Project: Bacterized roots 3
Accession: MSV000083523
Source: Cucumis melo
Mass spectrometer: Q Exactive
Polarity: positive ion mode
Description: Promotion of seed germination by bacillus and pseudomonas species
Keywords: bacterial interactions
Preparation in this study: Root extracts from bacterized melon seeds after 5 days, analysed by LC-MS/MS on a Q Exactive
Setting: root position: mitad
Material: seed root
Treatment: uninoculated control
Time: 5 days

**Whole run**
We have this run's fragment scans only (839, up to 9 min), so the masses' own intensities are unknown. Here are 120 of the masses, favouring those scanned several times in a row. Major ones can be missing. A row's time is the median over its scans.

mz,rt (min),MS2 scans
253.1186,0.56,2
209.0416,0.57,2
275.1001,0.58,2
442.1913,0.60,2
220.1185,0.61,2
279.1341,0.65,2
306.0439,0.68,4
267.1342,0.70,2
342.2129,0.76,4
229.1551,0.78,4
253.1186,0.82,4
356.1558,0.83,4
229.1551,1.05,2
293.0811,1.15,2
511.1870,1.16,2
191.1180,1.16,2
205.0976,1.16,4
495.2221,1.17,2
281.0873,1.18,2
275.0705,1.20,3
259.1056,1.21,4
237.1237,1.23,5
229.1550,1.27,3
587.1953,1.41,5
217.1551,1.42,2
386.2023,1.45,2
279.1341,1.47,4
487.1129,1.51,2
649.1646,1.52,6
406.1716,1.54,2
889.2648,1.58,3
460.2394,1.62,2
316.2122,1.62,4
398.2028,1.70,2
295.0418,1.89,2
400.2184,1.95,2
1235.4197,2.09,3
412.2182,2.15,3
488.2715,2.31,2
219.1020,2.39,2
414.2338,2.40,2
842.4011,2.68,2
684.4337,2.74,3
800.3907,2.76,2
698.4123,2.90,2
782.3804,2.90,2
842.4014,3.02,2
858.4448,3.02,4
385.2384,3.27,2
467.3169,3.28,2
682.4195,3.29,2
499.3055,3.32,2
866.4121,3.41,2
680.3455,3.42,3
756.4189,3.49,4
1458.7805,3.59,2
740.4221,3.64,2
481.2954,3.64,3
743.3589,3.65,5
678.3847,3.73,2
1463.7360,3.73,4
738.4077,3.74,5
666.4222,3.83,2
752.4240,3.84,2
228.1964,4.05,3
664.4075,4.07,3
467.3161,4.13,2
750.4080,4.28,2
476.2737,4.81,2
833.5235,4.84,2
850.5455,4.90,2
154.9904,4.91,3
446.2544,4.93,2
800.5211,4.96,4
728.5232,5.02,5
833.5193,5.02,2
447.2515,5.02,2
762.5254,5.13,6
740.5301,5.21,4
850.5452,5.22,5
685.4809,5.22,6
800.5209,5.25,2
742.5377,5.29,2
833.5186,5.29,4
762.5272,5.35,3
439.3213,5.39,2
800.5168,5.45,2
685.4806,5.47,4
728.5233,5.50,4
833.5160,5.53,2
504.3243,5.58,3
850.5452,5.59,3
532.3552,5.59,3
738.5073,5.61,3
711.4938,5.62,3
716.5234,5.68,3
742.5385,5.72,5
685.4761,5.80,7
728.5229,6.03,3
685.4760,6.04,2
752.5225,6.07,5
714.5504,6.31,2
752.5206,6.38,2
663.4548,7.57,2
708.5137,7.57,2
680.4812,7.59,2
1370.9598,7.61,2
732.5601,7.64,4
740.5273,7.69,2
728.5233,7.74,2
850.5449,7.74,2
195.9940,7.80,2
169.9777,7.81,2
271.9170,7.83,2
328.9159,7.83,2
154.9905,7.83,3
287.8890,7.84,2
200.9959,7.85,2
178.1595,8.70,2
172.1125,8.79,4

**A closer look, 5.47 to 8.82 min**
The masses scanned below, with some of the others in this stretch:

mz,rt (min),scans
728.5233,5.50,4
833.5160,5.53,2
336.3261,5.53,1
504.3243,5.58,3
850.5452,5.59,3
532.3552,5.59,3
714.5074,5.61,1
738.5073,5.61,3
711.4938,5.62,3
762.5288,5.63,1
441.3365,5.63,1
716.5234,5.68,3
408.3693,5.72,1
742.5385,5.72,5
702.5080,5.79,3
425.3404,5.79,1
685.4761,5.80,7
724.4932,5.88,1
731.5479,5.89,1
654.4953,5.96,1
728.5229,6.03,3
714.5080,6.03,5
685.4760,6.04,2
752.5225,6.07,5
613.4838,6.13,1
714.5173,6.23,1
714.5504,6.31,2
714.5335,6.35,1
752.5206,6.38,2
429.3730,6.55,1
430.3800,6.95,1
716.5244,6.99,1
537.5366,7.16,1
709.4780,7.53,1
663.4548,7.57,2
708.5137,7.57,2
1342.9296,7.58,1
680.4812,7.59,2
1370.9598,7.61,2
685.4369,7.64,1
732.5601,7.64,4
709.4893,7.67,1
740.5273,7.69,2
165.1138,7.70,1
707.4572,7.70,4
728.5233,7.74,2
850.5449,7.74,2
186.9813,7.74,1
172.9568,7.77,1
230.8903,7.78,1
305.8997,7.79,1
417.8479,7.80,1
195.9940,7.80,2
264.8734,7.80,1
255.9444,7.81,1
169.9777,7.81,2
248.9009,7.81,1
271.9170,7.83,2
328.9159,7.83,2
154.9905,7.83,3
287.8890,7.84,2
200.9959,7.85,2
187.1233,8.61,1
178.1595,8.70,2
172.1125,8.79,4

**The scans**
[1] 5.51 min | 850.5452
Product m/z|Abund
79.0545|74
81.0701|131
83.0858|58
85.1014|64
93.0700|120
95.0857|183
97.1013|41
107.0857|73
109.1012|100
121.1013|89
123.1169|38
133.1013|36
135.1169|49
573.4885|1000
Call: Fragment formulas: 573.4885 C37H65O4+, 95.0857 C7H11+, 81.0701 C6H9+. Fragments are those of a phosphatidylinositol. Mass fits PI 34:3, C43H77O13P, as [M+NH4]+.

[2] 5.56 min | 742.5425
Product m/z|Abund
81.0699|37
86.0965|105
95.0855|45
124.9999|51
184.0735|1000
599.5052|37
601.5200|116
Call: Fragment formulas: 601.5200 C39H69O4+, 184.0735 C5H15NO4P+. The ion is C41H77NO8P+. Class: Glycerophospholipids.

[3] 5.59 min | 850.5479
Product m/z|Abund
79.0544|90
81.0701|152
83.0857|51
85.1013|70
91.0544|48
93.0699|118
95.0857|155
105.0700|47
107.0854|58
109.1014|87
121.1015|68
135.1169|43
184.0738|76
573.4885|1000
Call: Assigned ions: 573.4885 C37H65O4+, 95.0857 C7H11+. PI 34:3, C43H77O13P, [M+NH4]+; phosphatidylinositol by its class-specific fragments.

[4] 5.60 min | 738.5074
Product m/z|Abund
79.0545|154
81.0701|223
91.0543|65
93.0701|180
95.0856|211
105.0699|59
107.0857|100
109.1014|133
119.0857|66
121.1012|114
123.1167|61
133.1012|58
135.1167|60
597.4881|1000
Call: Level 3: PE 36:5 | C41H72NO8P | [M+H]+.

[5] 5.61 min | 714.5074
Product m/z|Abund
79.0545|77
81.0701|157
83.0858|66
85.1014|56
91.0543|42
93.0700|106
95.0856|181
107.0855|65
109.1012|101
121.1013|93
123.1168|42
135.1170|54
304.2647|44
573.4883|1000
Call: Fragment formulas: 573.4883 C37H65O4+, 95.0856 C7H11+. [M+H]+ of PE 34:3, C39H72NO8P (rule-based lipid annotation).

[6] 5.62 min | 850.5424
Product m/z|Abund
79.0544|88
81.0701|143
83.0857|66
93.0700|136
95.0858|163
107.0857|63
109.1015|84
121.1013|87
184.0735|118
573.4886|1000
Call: Assigned ions: 573.4886 C37H65O4+, 121.1013 C9H13+, 95.0858 C7H11+, 93.0700 C7H9+, 81.0701 C6H9+, 79.0544 C6H7+. Level 3: PI 34:3 | C43H77O13P | [M+NH4]+.

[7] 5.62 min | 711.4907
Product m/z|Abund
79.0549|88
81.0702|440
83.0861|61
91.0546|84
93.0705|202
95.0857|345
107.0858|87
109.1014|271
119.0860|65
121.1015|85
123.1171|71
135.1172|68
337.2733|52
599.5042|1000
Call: Fragments with one fitting formula: 109.1014 C8H13+, 95.0857 C7H11+, 93.0705 C7H9+, 81.0702 C6H9+, 79.0549 C6H7+.

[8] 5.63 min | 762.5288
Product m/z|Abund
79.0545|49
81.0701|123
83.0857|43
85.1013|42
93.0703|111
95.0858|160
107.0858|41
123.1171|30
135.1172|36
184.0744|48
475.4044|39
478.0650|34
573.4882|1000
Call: Peaks explained: 573.4882 C37H65O4+, 95.0858 C7H11+. Level 3: PG 34:3 | C40H73O10P | [M+NH4]+.

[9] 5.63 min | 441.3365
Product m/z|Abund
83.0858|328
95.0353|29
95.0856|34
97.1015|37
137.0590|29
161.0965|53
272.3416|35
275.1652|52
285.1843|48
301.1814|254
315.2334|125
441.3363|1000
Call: Formula only (level 4): ion C29H45O3+; adduct uncertain.

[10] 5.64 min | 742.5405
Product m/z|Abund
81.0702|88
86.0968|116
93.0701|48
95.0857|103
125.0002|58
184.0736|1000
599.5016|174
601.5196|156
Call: Assigned product ions: 601.5196 C39H69O4+, 599.5016 C39H67O4+, 184.0736 C5H15NO4P+, 86.0968 C5H12N+. The ion is C41H77NO8P+. Class: Glycerophospholipids.

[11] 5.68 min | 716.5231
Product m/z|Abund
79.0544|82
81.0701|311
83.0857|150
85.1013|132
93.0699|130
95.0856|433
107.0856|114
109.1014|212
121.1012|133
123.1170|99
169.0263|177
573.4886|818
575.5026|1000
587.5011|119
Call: Assigned ions: 575.5026 C37H67O4+, 573.4886 C37H65O4+. The ion is C39H75NO8P+.

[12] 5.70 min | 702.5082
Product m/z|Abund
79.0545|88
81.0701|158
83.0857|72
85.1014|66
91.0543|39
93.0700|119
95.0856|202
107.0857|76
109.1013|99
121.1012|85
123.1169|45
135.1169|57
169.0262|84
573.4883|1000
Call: Peaks explained: 573.4883 C37H65O4+, 109.1013 C8H13+, 95.0856 C7H11+, 93.0700 C7H9+, 81.0701 C6H9+, 79.0545 C6H7+. The ion is C38H73NO8P+. Class: Glycerophospholipids.

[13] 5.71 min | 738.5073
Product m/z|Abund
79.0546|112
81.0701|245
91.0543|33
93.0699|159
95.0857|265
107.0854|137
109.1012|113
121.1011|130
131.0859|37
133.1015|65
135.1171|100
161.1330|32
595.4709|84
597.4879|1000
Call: Peaks explained: 121.1011 C9H13+, 109.1012 C8H13+, 107.0854 C8H11+, 95.0857 C7H11+, 93.0699 C7H9+, 81.0701 C6H9+. Lipid: PE 36:5 (C41H72NO8P, [M+H]+).

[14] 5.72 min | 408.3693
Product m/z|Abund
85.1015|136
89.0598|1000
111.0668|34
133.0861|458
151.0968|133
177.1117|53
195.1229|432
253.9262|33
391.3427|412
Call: Fragment formulas: 391.3427 C22H47O5+, 195.1229 C8H19O5+, 85.1015 C6H13+. Tentatively 2-[2-[2-(2-tetradecoxyethoxy)ethoxy]ethoxy]ethanol, CCCCCCCCCCCCCCOCCOCCOCCOCCO or a related isomer (C22H46O5, [M+NH4]+).

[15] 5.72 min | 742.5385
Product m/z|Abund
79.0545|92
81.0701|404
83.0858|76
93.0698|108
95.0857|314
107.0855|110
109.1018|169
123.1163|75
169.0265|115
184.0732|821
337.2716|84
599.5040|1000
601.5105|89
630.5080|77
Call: Fragments: 599.5040 C39H67O4+, 184.0732 C5H15NO4P+, 95.0857 C7H11+, 81.0701 C6H9+. Best ion formula, uncertain: C41H77NO8P+.

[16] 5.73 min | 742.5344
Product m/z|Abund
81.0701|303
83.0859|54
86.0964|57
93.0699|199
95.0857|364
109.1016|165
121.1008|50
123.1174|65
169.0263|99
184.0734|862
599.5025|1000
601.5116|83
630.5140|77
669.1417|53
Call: Assigned product ions: 599.5025 C39H67O4+, 184.0734 C5H15NO4P+, 95.0857 C7H11+. The ion is C41H77NO8P+.

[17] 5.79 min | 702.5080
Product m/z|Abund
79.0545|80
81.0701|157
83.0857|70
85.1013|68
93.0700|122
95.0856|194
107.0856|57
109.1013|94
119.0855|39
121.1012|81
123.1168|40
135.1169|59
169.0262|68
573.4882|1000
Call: Peaks explained: 573.4882 C37H65O4+, 95.0856 C7H11+, 81.0701 C6H9+. The ion is C38H73NO8P+. Class: Glycerophospholipids.

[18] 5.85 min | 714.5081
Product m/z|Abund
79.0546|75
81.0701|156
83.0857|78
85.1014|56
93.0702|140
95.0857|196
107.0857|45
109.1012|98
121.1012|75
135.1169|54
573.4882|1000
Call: [M+H]+ of PE 34:3, C39H72NO8P (rule-based lipid annotation).

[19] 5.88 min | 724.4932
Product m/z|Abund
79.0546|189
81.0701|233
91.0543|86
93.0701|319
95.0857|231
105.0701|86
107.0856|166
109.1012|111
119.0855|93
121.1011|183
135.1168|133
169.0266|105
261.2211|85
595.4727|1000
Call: The ion is C38H72NNaO8P+. Another ion of the same compound would help confirm this.

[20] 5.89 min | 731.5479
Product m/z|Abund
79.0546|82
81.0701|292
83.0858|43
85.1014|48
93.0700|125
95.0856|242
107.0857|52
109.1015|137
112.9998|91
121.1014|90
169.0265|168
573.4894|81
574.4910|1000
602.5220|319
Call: Fragments with one fitting formula: 121.1014 C9H13+, 109.1015 C8H13+, 95.0856 C7H11+, 93.0700 C7H9+, 81.0701 C6H9+.

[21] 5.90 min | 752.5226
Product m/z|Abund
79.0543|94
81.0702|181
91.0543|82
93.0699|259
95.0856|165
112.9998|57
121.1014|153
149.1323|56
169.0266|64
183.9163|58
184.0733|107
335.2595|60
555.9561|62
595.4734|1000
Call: The ion is C40H76NNaO8P+. Another ion of the same compound would help confirm this.

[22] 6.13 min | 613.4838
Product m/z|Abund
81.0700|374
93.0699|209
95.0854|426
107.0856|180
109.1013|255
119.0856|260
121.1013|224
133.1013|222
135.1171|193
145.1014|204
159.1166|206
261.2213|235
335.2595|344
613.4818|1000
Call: Fragments: 335.2595 C21H35O3+, 95.0854 C7H11+, 81.0700 C6H9+. Best ion formula, uncertain: C39H65O5+.

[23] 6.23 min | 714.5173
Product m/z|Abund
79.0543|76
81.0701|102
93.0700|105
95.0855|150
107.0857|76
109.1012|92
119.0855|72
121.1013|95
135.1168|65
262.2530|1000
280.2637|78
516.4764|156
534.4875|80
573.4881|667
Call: Formula candidates: C39H72NO10+, score 0.71. Under C39H72NO10+: fragments: 573.4881 C37H65O4+, 516.4764 C34H62NO2+, 262.2530 C18H32N+.

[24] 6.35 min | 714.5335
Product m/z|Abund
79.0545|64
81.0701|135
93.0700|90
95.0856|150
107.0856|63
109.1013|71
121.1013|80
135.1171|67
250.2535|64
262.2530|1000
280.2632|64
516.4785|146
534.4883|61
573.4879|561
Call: Formula candidates: C43H72NO7+, score 0.20. Fragments with one fitting formula: 121.1013 C9H13+, 109.1013 C8H13+, 95.0856 C7H11+, 93.0700 C7H9+, 81.0701 C6H9+.

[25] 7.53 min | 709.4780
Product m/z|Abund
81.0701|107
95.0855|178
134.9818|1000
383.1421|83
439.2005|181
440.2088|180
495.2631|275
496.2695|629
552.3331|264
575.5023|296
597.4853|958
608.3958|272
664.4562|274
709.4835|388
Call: Fragment formulas: 134.9818 CH5NaO4P+, 95.0855 C7H11+, 81.0701 C6H9+. Ion C38H71NaO8P+, likely [M+Na]+ of C38H71O8P; structure open. Class: Glycerophospholipids.

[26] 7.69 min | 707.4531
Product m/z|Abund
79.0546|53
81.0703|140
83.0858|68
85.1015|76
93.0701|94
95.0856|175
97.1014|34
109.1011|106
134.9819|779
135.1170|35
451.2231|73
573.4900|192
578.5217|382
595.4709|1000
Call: Fragments with one fitting formula: 109.1011 C8H13+, 95.0856 C7H11+, 93.0701 C7H9+, 85.1015 C6H13+, 81.0703 C6H9+.

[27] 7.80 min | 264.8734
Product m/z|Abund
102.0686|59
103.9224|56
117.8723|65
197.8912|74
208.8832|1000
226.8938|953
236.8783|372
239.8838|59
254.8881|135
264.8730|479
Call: Reads as inorganic or metal-containing ion.

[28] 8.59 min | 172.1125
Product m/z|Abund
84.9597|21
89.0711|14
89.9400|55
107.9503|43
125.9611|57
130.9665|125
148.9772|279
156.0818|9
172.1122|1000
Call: Reads as inorganic or metal-containing ion.

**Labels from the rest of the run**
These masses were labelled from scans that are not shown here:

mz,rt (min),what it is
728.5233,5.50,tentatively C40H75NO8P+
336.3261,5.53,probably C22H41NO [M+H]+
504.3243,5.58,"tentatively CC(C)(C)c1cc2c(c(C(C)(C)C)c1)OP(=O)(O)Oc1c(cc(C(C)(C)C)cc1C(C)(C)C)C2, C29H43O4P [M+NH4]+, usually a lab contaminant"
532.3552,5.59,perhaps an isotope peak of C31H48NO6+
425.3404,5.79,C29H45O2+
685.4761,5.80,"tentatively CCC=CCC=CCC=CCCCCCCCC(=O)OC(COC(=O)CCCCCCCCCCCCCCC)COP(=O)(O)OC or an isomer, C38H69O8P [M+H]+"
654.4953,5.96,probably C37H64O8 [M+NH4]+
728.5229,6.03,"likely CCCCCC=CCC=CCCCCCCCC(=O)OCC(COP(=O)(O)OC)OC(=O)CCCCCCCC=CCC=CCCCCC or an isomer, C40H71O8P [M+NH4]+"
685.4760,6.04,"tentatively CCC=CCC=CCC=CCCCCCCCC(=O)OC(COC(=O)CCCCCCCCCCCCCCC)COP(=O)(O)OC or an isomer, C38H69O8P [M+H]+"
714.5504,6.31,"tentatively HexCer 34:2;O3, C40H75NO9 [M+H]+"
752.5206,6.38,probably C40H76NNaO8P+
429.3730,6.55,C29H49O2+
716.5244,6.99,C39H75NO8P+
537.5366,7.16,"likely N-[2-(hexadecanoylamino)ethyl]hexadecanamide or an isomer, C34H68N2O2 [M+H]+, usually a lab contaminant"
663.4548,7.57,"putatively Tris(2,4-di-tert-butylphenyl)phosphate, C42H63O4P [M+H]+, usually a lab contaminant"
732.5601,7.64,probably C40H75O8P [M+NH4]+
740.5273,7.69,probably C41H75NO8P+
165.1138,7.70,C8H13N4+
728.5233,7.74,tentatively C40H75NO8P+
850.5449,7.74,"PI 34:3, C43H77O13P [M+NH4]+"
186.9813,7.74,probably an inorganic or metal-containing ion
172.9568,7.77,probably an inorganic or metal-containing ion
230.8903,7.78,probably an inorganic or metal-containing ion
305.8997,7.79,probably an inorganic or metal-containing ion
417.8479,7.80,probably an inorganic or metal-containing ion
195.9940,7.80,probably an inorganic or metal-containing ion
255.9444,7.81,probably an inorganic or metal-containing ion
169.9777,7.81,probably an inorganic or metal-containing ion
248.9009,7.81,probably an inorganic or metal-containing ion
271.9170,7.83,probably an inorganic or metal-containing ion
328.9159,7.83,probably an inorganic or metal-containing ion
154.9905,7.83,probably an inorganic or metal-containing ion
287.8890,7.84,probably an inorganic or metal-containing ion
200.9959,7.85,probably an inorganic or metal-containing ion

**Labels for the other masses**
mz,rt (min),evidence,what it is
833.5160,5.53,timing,probably [M+H]+ of the molecule that gives 850.5452 (PI 34:3)
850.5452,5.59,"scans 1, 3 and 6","PI 34:3, C43H77O13P [M+NH4]+"
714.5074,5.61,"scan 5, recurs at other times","PE 34:3, C39H72NO8P [M+H]+ (perhaps background, or a peak's tail)"
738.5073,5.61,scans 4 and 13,"PE 36:5, C41H72NO8P [M+H]+"
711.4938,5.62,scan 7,unlabelled
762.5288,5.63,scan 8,"PG 34:3 or its isomer BMP, C40H73O10P [M+NH4]+"
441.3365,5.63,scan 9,C29H45O3+
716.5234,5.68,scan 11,C39H75NO8P+
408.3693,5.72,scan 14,"tentatively 2-[2-[2-(2-tetradecoxyethoxy)ethoxy]ethoxy]ethanol or an isomer, C22H46O5 [M+NH4]+, usually a lab contaminant"
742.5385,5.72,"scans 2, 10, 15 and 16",C41H77NO8P+
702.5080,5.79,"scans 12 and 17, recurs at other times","C38H73NO8P+ (perhaps background, or a peak's tail)"
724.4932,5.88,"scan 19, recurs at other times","probably C38H72NNaO8P+ (perhaps background, or a peak's tail)"
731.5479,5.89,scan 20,unlabelled
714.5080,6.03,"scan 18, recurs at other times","PE 34:3, C39H72NO8P [M+H]+ (perhaps background, or a peak's tail)"
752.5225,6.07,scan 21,probably C40H76NNaO8P+
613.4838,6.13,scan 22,tentatively C39H65O5+
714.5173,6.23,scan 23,unlabelled
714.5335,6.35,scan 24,unlabelled
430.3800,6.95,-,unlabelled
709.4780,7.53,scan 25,probably C38H71O8P [M+Na]+
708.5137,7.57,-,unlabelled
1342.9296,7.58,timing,"probably [2M+NH4]+ of the molecule that gives 663.4548 (putatively Tris(2,4-di-tert-butylphenyl)phosphate), usually a lab contaminant"
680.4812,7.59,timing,"probably [M+NH4]+ of the molecule that gives 663.4548 (putatively Tris(2,4-di-tert-butylphenyl)phosphate), usually a lab contaminant"
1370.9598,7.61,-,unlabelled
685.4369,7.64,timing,"probably [M+Na]+ of the molecule that gives 663.4548 (putatively Tris(2,4-di-tert-butylphenyl)phosphate), usually a lab contaminant"
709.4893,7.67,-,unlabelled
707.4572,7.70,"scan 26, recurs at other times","unlabelled (perhaps background, or a peak's tail)"
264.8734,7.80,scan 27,probably an inorganic or metal-containing ion
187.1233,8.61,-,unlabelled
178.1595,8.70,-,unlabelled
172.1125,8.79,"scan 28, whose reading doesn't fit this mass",unlabelled

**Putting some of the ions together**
- At 5.59 min, 2 masses probably come from one molecule, PI 34:3 (C43H77O13P): 850.5452 [M+NH4]+ and 833.5160 [M+H]+.
- At 7.57 min, 4 masses probably come from one molecule, putatively Tris(2,4-di-tert-butylphenyl)phosphate (C42H63O4P), usually a lab contaminant: 663.4548 [M+H]+, 685.4369 [M+Na]+, 680.4812 [M+NH4]+ and 1342.9296 [2M+NH4]+.